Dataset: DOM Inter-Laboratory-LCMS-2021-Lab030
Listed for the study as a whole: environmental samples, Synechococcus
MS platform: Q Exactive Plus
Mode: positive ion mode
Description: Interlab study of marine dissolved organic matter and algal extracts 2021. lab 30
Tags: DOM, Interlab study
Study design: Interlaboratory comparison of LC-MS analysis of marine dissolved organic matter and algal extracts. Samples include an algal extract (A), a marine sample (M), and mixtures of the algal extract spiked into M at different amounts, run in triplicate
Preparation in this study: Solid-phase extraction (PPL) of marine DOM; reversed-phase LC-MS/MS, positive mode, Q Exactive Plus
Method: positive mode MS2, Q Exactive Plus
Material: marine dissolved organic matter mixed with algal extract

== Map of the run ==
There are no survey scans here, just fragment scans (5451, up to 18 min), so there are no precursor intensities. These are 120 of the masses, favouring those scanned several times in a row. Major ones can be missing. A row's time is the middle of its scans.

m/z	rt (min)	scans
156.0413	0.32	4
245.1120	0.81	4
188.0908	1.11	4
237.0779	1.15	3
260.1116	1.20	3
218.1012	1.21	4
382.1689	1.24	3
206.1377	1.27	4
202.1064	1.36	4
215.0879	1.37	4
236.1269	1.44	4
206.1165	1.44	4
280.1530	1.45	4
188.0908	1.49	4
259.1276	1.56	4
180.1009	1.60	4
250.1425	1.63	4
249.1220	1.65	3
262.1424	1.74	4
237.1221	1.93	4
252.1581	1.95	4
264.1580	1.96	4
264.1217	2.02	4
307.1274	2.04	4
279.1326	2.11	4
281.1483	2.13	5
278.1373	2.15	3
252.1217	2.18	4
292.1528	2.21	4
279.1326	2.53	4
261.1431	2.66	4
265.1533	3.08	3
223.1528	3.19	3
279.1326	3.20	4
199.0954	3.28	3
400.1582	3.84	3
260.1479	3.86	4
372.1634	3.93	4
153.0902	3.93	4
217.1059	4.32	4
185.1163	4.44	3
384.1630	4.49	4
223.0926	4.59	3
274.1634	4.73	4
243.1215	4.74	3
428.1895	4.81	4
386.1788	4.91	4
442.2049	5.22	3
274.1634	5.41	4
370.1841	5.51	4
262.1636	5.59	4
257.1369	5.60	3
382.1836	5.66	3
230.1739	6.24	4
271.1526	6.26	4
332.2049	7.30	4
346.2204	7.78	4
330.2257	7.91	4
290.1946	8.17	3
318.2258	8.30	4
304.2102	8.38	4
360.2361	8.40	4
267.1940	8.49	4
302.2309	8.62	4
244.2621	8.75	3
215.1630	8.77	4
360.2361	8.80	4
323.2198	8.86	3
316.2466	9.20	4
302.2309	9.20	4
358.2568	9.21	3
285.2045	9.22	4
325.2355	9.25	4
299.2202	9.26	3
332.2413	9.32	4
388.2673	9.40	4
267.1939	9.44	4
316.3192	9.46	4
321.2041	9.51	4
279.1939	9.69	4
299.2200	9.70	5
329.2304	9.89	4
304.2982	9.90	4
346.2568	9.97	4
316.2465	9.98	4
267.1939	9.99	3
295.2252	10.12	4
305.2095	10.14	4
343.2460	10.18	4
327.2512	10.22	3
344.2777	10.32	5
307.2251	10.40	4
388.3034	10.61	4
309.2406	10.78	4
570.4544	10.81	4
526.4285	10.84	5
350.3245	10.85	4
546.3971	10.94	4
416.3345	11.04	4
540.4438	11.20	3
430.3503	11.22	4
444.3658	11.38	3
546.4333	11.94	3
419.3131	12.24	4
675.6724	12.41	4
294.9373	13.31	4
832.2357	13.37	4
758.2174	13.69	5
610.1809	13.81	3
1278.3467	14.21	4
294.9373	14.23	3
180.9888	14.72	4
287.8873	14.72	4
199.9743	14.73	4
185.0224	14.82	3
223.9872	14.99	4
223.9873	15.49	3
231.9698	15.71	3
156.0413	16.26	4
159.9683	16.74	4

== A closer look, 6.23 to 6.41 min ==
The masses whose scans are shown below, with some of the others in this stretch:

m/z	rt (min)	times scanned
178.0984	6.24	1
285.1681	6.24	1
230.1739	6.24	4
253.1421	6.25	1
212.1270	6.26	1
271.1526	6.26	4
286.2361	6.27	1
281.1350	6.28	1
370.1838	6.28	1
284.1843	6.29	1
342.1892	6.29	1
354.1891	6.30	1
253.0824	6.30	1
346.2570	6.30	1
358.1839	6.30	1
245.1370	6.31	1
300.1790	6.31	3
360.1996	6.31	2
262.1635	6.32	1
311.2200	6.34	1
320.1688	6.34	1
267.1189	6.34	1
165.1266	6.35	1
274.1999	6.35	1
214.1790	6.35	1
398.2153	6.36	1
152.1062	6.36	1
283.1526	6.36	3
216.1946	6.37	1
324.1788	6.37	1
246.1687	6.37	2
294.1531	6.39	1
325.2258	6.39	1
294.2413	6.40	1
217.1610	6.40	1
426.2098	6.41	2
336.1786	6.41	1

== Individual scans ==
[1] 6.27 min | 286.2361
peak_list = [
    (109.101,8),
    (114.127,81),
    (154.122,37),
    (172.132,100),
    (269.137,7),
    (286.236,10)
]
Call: Ion C16H32NO3+, likely [M+H]+ of C16H31NO3; structure open. Estimated probability 0.70.
Fragment ions: 109.101 C8H13+ (C8H19NO3 lost); 114.127 C7H16N+ (C9H16O3 lost); 154.122 C9H16NO+ (C7H16O2 lost); 172.132 C9H18NO2+ (C7H14O lost); 286.236 precursor

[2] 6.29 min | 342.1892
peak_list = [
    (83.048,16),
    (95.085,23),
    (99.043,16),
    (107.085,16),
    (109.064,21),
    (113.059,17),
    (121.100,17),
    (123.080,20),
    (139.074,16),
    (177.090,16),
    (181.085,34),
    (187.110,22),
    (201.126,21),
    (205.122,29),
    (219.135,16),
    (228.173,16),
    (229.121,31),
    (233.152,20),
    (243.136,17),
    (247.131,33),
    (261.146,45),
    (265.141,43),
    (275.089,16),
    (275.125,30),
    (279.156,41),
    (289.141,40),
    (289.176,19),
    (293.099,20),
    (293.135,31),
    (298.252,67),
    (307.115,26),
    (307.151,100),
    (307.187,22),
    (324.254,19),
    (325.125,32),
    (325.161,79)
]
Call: Ion C17H28NO6+, likely [M+NH4]+ of C17H24O6; structure open.

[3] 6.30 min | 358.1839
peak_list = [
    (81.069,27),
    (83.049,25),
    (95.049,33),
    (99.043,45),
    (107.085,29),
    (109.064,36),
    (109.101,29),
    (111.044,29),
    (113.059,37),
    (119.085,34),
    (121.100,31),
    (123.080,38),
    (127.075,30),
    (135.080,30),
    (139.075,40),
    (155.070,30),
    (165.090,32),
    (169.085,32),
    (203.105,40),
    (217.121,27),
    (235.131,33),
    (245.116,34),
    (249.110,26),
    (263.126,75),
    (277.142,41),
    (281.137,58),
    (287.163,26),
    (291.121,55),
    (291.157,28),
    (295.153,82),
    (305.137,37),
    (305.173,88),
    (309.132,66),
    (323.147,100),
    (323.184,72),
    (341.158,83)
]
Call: Ion C17H28NO7+, likely [M+NH4]+ of C17H24O7; structure open. Estimated probability 0.92.
Fragment ions: 81.069 C6H9+; 83.049 C5H7O+; 95.049 C6H7O+; 99.043 C5H7O2+; 107.085 C8H11+; 109.064 C7H9O+; 109.101 C8H13+; 111.044 C6H7O2+; 113.059 C6H9O2+; 119.085 C9H11+; 123.080 C8H11O+; 127.075 C7H11O2+; 135.080 C9H11O+; 139.075 C8H11O2+; 155.070 C8H11O3+; 165.090 C10H13O2+ (C7H15NO5 lost); 169.085 C9H13O3+ (C8H15NO4 lost); 217.121 C14H17O2+; 235.131 C14H19O3+ (C3H9NO4 lost); 245.116 C15H17O3+; 249.110 C14H17O4+; 263.126 C15H19O4+; 277.142 C16H21O4+; 281.137 C15H21O5+ (C2H7NO2 lost); 291.121 C16H19O5+; 295.153 C16H23O5+ (CH5NO2 lost); 305.137 C17H21O5+ (2 H2O + NH3 lost); 309.132 C16H21O6+; 323.147 C17H23O6+ (H2O + NH3 lost); 341.158 C17H25O7+ (NH3 lost)

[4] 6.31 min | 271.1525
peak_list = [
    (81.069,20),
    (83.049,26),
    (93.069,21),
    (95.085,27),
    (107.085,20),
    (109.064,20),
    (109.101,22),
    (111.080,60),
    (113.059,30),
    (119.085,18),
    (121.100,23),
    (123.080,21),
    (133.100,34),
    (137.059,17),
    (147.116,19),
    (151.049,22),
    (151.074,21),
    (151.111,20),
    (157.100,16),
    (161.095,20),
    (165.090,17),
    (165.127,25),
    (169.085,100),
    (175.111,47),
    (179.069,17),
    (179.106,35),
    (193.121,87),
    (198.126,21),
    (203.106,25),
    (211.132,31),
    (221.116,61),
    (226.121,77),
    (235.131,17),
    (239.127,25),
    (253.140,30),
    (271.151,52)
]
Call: The ion is C14H23O5+. Estimated probability 1.00.
Fragment ions: 81.069 C6H9+ (C8H14O5 lost); 83.049 C5H7O+ (C9H16O4 lost); 93.069 C7H9+ (C7H14O5 lost); 95.085 C7H11+ (C7H12O5 lost); 107.085 C8H11+ (C6H12O5 lost); 109.064 C7H9O+ (C7H14O4 lost); 109.101 C8H13+ (C6H10O5 lost); 111.080 C7H11O+ (C7H12O4 lost); 113.059 C6H9O2+ (C8H14O3 lost); 119.085 C9H11+ (C5H12O5 lost); 123.080 C8H11O+ (C6H12O4 lost); 133.100 C10H13+ (C4H10O5 lost); 137.059 C8H9O2+ (C6H14O3 lost); 147.116 C11H15+ (C3H8O5 lost); 151.074 C9H11O2+ (C5H12O3 lost); 151.111 C10H15O+ (C4H8O4 lost); 157.100 C12H13+; 161.095 C11H13O+; 165.090 C10H13O2+ (C4H10O3 lost); 165.127 C11H17O+ (C3H6O4 lost); 169.085 C9H13O3+ (C5H10O2 lost); 175.111 C12H15O+; 179.106 C11H15O2+ (C3H8O3 lost); 193.121 C12H17O2+ (C2H6O3 lost); 203.106 C13H15O2+; 211.132 C12H19O3+ (C2H4O2 lost); 221.116 C13H17O3+; 235.131 C14H19O3+ (2 H2O lost); 239.127 C13H19O4+ (CH4O lost); 271.151 precursor

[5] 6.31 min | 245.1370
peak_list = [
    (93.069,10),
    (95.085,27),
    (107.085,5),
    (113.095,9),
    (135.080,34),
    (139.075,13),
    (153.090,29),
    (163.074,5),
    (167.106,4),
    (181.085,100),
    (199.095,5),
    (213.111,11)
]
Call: Ion C12H21O5+, likely [M+H]+ of C12H20O5; structure open. Estimated probability 0.97.
Fragment ions: 93.069 C7H9+ (C5H12O5 lost); 95.085 C7H11+ (C5H10O5 lost); 107.085 C8H11+ (C4H10O5 lost); 113.095 C7H13O+ (C5H8O4 lost); 135.080 C9H11O+; 139.075 C8H11O2+ (C4H10O3 lost); 153.090 C9H13O2+ (C3H8O3 lost); 163.074 C10H11O2+; 167.106 C10H15O2+ (C2H6O3 lost); 181.085 C10H13O3+; 199.095 C10H15O4+ (C2H6O lost); 213.111 C11H17O4+ (CH4O lost)

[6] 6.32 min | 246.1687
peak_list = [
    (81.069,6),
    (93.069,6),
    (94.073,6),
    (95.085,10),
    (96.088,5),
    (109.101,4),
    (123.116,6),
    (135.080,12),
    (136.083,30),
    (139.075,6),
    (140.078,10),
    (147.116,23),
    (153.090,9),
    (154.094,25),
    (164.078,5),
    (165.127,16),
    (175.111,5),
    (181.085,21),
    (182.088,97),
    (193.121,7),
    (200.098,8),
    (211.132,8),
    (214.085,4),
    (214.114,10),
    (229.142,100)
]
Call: Ion C12H24NO4+, likely [M+NH4]+ of C12H20O4; structure open. Some main peaks are unassigned, so the spectrum may be mixed.

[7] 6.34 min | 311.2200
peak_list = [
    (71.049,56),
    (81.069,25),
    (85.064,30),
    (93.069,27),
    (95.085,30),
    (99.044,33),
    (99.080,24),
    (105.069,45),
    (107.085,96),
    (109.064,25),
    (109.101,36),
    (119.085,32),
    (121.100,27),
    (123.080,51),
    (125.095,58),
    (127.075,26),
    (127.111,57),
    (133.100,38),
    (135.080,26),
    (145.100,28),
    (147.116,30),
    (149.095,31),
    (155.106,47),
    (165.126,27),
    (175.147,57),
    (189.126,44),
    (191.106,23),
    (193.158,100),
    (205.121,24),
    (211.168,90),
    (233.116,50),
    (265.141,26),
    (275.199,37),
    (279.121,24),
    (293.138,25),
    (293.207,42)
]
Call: The ion is C18H31O4+. Estimated probability 1.00.
Fragment ions: 71.049 C4H7O+; 81.069 C6H9+; 85.064 C5H9O+; 93.069 C7H9+; 95.085 C7H11+; 99.044 C5H7O2+; 99.080 C6H11O+; 105.069 C8H9+; 107.085 C8H11+; 109.064 C7H9O+; 109.101 C8H13+; 119.085 C9H11+ (C9H20O4 lost); 123.080 C8H11O+ (C10H20O3 lost); 125.095 C8H13O+ (C10H18O3 lost); 127.075 C7H11O2+ (C11H20O2 lost); 127.111 C8H15O+ (C10H16O3 lost); 133.100 C10H13+ (C8H18O4 lost); 135.080 C9H11O+ (C9H20O3 lost); 145.100 C11H13+; 147.116 C11H15+ (C7H16O4 lost); 149.095 C10H13O+ (C8H18O3 lost); 155.106 C9H15O2+ (C9H16O2 lost); 165.126 C11H17O+ (C7H14O3 lost); 175.147 C13H19+ (C5H12O4 lost); 193.158 C13H21O+ (C5H10O3 lost); 211.168 C13H23O2+ (C5H8O2 lost); 275.199 C18H27O2+ (2 H2O lost)

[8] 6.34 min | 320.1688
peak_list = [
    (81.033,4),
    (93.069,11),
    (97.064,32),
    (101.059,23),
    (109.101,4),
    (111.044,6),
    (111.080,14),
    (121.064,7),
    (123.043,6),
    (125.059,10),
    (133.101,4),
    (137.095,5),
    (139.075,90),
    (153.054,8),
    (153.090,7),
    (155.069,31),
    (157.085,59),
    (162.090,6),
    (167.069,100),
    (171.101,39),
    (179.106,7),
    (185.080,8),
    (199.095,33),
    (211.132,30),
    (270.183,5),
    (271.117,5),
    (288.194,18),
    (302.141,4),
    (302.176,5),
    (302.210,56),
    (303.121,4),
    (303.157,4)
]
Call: Ion C14H26NO7+, likely [M+NH4]+ of C14H22O7; structure open. Estimated probability 0.99.
Fragment ions: 81.033 C5H5O+; 93.069 C7H9+; 97.064 C6H9O+; 101.059 C5H9O2+; 109.101 C8H13+; 111.044 C6H7O2+; 111.080 C7H11O+; 121.064 C8H9O+; 123.043 C7H7O2+; 125.059 C7H9O2+ (C7H17NO5 lost); 133.101 C10H13+; 137.095 C9H13O+ (C5H13NO6 lost); 139.075 C8H11O2+ (C6H15NO5 lost); 153.054 C8H9O3+; 153.090 C9H13O2+ (C5H13NO5 lost); 155.069 C8H11O3+ (C6H15NO4 lost); 157.085 C8H13O3+ (C6H13NO4 lost); 162.090 C10H12NO+; 167.069 C9H11O3+; 171.101 C9H15O3+ (C5H11NO4 lost); 179.106 C11H15O2+; 185.080 C9H13O4+ (C5H13NO3 lost); 199.095 C10H15O4+ (C4H11NO3 lost); 211.132 C12H19O3+ (C2H7NO4 lost)

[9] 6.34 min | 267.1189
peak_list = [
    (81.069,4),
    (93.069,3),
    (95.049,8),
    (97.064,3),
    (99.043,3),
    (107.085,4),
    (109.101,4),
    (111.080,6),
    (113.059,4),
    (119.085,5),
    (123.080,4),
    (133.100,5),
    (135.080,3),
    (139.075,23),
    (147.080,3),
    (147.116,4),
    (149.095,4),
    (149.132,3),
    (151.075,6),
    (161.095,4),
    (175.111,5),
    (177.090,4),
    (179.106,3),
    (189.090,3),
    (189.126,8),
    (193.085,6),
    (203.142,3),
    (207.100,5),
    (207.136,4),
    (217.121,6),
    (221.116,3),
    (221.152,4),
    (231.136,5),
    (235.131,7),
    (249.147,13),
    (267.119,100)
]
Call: Best ion formula, uncertain: C12H20NaO5+. Estimated probability 0.61.
Fragment ions: 81.069 C6H9+ (C6H11NaO5 lost); 93.069 C7H9+ (C5H11NaO5 lost); 95.049 C6H7O+ (C6H13NaO4 lost); 97.064 C6H9O+ (C6H11NaO4 lost); 99.043 C5H7O2+ (C7H13NaO3 lost); 107.085 C8H11+ (C4H9NaO5 lost); 109.101 C8H13+ (C4H7NaO5 lost); 111.080 C7H11O+ (C5H9NaO4 lost); 113.059 C6H9O2+ (C6H11NaO3 lost); 119.085 C9H11+; 123.080 C8H11O+ (C4H9NaO4 lost); 133.100 C10H13+; 135.080 C9H11O+; 139.075 C8H11O2+ (C4H9NaO3 lost); 147.080 C10H11O+; 147.116 C11H15+; 149.095 C10H13O+; 149.132 C11H17+ (CH3NaO5 lost); 151.075 C9H11O2+; 161.095 C11H13O+; 175.111 C12H15O+; 177.090 C11H13O2+; 179.106 C11H15O2+; 189.090 C12H13O2+; 193.085 C11H13O3+; 207.100 C12H15O3+; 267.119 precursor

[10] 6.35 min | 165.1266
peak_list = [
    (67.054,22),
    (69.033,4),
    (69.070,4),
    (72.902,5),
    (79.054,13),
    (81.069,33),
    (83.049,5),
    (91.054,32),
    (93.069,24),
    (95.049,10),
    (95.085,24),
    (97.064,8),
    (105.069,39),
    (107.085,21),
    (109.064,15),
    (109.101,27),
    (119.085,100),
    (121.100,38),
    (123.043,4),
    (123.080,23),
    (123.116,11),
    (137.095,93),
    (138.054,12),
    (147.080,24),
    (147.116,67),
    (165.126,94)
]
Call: The ion is C11H17O+. Estimated probability 1.00. Class: Organooxygen compounds. May be an in-source fragment.
Fragment ions: 67.054 C5H7+ (C6H10O lost); 69.033 C4H5O+ (C7H12 lost); 69.070 C5H9+ (C6H8O lost); 79.054 C6H7+ (C5H10O lost); 81.069 C6H9+ (C5H8O lost); 83.049 C5H7O+ (C6H10 lost); 91.054 C7H7+ (C4H10O lost); 93.069 C7H9+ (C4H8O lost); 95.049 C6H7O+ (C5H10 lost); 95.085 C7H11+ (C4H6O lost); 97.064 C6H9O+ (C5H8 lost); 105.069 C8H9+ (C3H8O lost); 107.085 C8H11+ (C3H6O lost); 109.064 C7H9O+ (C4H8 lost); 109.101 C8H13+ (C3H4O lost); 119.085 C9H11+ (C2H6O lost); 123.080 C8H11O+ (C3H6 lost); 123.116 C9H15+ (C2H2O lost); 137.095 C9H13O+ (C2H4 lost); 147.116 C11H15+ (H2O lost); 165.126 precursor

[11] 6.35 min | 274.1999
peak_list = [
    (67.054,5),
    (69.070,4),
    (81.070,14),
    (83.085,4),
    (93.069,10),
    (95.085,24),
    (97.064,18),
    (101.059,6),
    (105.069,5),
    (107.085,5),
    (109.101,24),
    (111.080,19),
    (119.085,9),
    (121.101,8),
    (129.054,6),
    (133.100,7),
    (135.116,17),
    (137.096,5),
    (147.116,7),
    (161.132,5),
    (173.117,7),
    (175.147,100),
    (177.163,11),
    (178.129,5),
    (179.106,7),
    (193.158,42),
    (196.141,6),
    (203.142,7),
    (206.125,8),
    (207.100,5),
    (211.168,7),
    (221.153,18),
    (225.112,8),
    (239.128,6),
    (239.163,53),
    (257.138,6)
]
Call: Ion C14H28NO4+, likely [M+NH4]+ of C14H24O4; structure open. Estimated probability 0.98.
Fragment ions: 67.054 C5H7+; 69.070 C5H9+; 81.070 C6H9+ (C8H19NO4 lost); 83.085 C6H11+ (C8H17NO4 lost); 93.069 C7H9+; 95.085 C7H11+ (C7H17NO4 lost); 97.064 C6H9O+ (C8H19NO3 lost); 101.059 C5H9O2+ (C9H19NO2 lost); 105.069 C8H9+; 107.085 C8H11+; 109.101 C8H13+ (C6H15NO4 lost); 111.080 C7H11O+ (C7H17NO3 lost); 119.085 C9H11+; 129.054 C6H9O3+ (C8H19NO lost); 133.100 C10H13+; 135.116 C10H15+; 137.096 C9H13O+; 147.116 C11H15+; 161.132 C12H17+; 173.117 C9H17O3+ (C5H11NO lost); 175.147 C13H19+; 177.163 C13H21+; 179.106 C11H15O2+; 193.158 C13H21O+; 203.142 C14H19O+; 211.168 C13H23O2+ (CH5NO2 lost); 221.153 C14H21O2+ (2 H2O + NH3 lost); 239.163 C14H23O3+ (H2O + NH3 lost)

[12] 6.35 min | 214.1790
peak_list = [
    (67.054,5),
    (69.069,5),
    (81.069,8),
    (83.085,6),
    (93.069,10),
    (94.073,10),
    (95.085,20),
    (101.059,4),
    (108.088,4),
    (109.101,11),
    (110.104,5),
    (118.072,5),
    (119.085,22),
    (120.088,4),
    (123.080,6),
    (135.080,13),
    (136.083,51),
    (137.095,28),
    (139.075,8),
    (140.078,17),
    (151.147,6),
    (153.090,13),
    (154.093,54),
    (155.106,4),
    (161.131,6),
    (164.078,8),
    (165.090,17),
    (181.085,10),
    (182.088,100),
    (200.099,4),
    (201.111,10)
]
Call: Ion C12H24NO2+, likely [M+NH4]+ of C12H20O2; structure open. Some main peaks are unassigned, so the spectrum may be mixed.

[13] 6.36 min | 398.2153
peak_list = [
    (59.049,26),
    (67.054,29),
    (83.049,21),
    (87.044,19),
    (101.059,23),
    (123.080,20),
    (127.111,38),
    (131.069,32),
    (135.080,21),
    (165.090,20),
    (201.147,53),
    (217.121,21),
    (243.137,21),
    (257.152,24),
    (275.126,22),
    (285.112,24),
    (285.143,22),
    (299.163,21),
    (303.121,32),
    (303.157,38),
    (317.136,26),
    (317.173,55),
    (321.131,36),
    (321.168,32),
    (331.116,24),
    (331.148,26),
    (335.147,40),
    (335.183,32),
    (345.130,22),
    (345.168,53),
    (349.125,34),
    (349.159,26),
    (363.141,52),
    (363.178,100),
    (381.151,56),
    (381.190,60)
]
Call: Ion C20H32NO7+, likely [M+NH4]+ of C20H28O7; structure open. Estimated probability 0.95.
Fragment ions: 59.049 C3H7O+; 67.054 C5H7+; 83.049 C5H7O+; 87.044 C4H7O2+; 101.059 C5H9O2+; 123.080 C8H11O+; 127.111 C8H15O+; 131.069 C6H11O3+; 135.080 C9H11O+; 165.090 C10H13O2+; 201.147 C11H21O3+ (C9H11NO4 lost); 217.121 C14H17O2+ (C6H15NO5 lost); 257.152 C17H21O2+; 299.163 C19H23O3+; 303.121 C17H19O5+; 303.157 C18H23O4+; 317.136 C18H21O5+; 317.173 C19H25O4+; 321.131 C17H21O6+; 321.168 C18H25O5+ (C2H7NO2 lost); 335.147 C18H23O6+; 335.183 C19H27O5+ (CH5NO2 lost); 345.168 C20H25O5+ (2 H2O + NH3 lost); 363.178 C20H27O6+ (H2O + NH3 lost)

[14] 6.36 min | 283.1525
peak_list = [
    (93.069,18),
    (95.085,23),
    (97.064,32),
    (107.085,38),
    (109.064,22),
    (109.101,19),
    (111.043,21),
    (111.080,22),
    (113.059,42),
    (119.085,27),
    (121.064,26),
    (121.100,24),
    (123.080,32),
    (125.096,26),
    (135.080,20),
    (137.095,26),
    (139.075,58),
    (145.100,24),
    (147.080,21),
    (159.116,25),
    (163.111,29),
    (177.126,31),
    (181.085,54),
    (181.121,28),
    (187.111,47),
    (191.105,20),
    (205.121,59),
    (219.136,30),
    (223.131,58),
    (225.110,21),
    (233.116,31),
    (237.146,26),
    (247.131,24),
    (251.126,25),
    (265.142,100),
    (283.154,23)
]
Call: The ion is C15H23O5+. Estimated probability 1.00.
Fragment ions: 93.069 C7H9+ (C8H14O5 lost); 95.085 C7H11+ (C8H12O5 lost); 97.064 C6H9O+ (C9H14O4 lost); 107.085 C8H11+ (C7H12O5 lost); 109.064 C7H9O+ (C8H14O4 lost); 109.101 C8H13+ (C7H10O5 lost); 111.043 C6H7O2+ (C9H16O3 lost); 111.080 C7H11O+ (C8H12O4 lost); 113.059 C6H9O2+ (C9H14O3 lost); 119.085 C9H11+ (C6H12O5 lost); 121.064 C8H9O+ (C7H14O4 lost); 123.080 C8H11O+ (C7H12O4 lost); 125.096 C8H13O+ (C7H10O4 lost); 135.080 C9H11O+ (C6H12O4 lost); 137.095 C9H13O+ (C6H10O4 lost); 139.075 C8H11O2+ (C7H12O3 lost); 145.100 C11H13+ (C4H10O5 lost); 147.080 C10H11O+ (C5H12O4 lost); 159.116 C12H15+ (C3H8O5 lost); 163.111 C11H15O+ (C4H8O4 lost); 177.126 C12H17O+ (C3H6O4 lost); 181.085 C10H13O3+ (C5H10O2 lost); 181.121 C11H17O2+ (C4H6O3 lost); 187.111 C13H15O+; 191.105 C12H15O2+ (C3H8O3 lost); 205.121 C13H17O2+ (C2H6O3 lost); 219.136 C14H19O2+ (CH2O2 + H2O lost); 223.131 C13H19O3+ (C2H4O2 lost); 225.110 C12H17O4+ (C3H6O lost); 233.116 C14H17O3+; 247.131 C15H19O3+ (2 H2O lost); 251.126 C14H19O4+ (CH4O lost); 265.142 C15H21O4+ (H2O lost); 283.154 precursor

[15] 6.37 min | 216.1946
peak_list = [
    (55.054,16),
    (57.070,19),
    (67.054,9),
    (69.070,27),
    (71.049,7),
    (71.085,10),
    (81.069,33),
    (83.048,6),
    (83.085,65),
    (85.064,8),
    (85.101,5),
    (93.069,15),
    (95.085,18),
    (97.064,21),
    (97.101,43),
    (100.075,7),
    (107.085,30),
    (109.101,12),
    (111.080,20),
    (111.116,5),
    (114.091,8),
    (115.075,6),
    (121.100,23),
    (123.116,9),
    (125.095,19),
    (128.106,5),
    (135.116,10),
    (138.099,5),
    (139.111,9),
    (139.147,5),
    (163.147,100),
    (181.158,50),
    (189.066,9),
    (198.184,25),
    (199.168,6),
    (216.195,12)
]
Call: The ion is C12H26NO2+. Estimated probability 1.00. Class: Fatty Acyls.
Fragment ions: 55.054 C4H7+ (C8H19NO2 lost); 57.070 C4H9+ (C8H17NO2 lost); 67.054 C5H7+; 69.070 C5H9+ (C7H17NO2 lost); 71.049 C4H7O+ (C8H19NO lost); 71.085 C5H11+ (C7H15NO2 lost); 81.069 C6H9+; 83.048 C5H7O+; 83.085 C6H11+ (C6H15NO2 lost); 85.064 C5H9O+ (C7H17NO lost); 85.101 C6H13+ (C6H13NO2 lost); 93.069 C7H9+; 95.085 C7H11+; 97.064 C6H9O+; 97.101 C7H13+ (C5H13NO2 lost); 100.075 C5H10NO+ (C7H16O lost); 107.085 C8H11+; 109.101 C8H13+; 111.080 C7H11O+; 111.116 C8H15+ (C4H11NO2 lost); 114.091 C6H12NO+ (C6H14O lost); 115.075 C6H11O2+ (C6H15N lost); 123.116 C9H15+; 128.106 C7H14NO+ (C5H12O lost); 135.116 C10H15+; 139.111 C9H15O+; 139.147 C10H19+ (C2H7NO2 lost); 163.147 C12H19+ (2 H2O + NH3 lost); 181.158 C12H21O+ (H2O + NH3 lost); 198.184 C12H24NO+ (H2O lost); 199.168 C12H23O2+ (NH3 lost); 216.195 precursor

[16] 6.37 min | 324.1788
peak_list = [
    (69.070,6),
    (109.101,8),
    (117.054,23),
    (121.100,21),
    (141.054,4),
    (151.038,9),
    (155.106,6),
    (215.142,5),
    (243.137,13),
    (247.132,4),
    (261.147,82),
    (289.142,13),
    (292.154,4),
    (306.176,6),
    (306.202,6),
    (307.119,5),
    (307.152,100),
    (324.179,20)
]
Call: Ion C17H26NO5+, likely [M+NH4]+ of C17H22O5; structure open. Estimated probability 0.95.
Fragment ions: 69.070 C5H9+; 109.101 C8H13+; 117.054 C5H9O3+; 141.054 C7H9O3+ (C10H17NO2 lost); 151.038 C8H7O3+ (C9H19NO2 lost); 155.106 C9H15O2+ (C8H11NO3 lost); 215.142 C15H19O+ (C2H7NO4 lost); 243.137 C16H19O2+; 247.132 C15H19O3+ (C2H7NO2 lost); 261.147 C16H21O3+ (CH5NO2 lost); 289.142 C17H21O4+ (H2O + NH3 lost); 307.152 C17H23O5+ (NH3 lost); 324.179 precursor

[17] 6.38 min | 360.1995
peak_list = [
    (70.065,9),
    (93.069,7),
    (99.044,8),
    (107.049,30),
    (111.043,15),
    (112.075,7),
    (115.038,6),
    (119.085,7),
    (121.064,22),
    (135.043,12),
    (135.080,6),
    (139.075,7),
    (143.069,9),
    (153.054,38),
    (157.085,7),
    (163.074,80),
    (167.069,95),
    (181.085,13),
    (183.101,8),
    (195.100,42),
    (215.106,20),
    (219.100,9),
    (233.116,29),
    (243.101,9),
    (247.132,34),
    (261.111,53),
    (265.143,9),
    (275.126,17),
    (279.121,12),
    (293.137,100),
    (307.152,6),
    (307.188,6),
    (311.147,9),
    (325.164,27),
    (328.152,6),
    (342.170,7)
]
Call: The ion is C17H30NO7+. Estimated probability 1.00.
Fragment ions: 93.069 C7H9+; 99.044 C5H7O2+; 107.049 C7H7O+; 111.043 C6H7O2+; 115.038 C5H7O3+; 119.085 C9H11+; 121.064 C8H9O+; 135.043 C8H7O2+; 135.080 C9H11O+; 139.075 C8H11O2+; 143.069 C7H11O3+; 153.054 C8H9O3+; 157.085 C8H13O3+; 163.074 C10H11O2+; 167.069 C9H11O3+ (C8H19NO4 lost); 181.085 C10H13O3+ (C7H17NO4 lost); 183.101 C10H15O3+ (C7H15NO4 lost); 195.100 C11H15O3+ (C6H15NO4 lost); 215.106 C14H15O2+; 233.116 C14H17O3+; 243.101 C15H15O3+; 247.132 C15H19O3+; 261.111 C15H17O4+; 275.126 C16H19O4+; 279.121 C15H19O5+; 293.137 C16H21O5+; 307.152 C17H23O5+ (2 H2O + NH3 lost); 311.147 C16H23O6+

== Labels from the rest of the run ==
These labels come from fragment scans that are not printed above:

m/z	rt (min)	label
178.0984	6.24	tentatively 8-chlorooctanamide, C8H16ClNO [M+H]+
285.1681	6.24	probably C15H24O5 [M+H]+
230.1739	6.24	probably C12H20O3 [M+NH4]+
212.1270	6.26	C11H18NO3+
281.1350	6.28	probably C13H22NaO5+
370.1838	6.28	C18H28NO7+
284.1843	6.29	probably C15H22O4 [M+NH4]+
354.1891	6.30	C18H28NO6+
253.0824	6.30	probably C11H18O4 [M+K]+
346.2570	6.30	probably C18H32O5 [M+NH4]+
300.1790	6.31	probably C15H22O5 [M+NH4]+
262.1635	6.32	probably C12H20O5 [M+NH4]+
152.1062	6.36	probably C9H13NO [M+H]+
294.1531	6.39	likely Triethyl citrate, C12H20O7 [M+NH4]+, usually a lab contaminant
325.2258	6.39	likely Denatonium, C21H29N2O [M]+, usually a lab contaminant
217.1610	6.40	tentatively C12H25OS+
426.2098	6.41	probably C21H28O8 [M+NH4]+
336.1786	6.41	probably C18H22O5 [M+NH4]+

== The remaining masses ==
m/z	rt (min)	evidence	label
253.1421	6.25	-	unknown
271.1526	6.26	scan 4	C14H23O5+
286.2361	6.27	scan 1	probably C16H31NO3 [M+H]+
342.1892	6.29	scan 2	probably C17H24O6 [M+NH4]+
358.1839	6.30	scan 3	probably C17H24O7 [M+NH4]+
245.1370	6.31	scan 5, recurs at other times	probably C12H20O5 [M+H]+ (perhaps background, or a peak's tail)
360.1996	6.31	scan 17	C17H30NO7+
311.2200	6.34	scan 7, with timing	probably [M+H-H2O]+ of the molecule that gives 346.2570 (C18H32O5)
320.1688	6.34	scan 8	probably C14H22O7 [M+NH4]+
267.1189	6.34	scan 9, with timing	probably [M+Na]+ of the molecule that gives 262.1635 (C12H20O5)
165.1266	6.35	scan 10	C11H17O+
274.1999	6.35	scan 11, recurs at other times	probably C14H24O4 [M+NH4]+ (perhaps background, or a peak's tail)
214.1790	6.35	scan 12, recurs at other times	probably C12H20O2 [M+NH4]+ (the spectrum may be mixed) (perhaps background, or a peak's tail)
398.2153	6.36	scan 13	probably C20H28O7 [M+NH4]+
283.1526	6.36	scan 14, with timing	probably [M+H]+ of the molecule that gives 300.1790 (C15H22O5)
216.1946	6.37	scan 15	C12H26NO2+
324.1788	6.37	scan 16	probably C17H22O5 [M+NH4]+
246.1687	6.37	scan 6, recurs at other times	probably C12H20O4 [M+NH4]+ (the spectrum may be mixed) (perhaps background, or a peak's tail)
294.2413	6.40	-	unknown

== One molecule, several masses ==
- At 6.30 min, 2 masses probably come from one molecule, C18H32O5: 346.2570 [M+NH4]+ and 311.2200 [M+H-H2O]+.
- At 6.31 min, 2 masses probably come from one molecule, C15H22O5: 300.1790 [M+NH4]+ and 283.1526 [M+H]+.
- At 6.32 min, 2 masses probably come from one molecule, C12H20O5: 262.1635 [M+NH4]+ and 267.1189 [M+Na]+.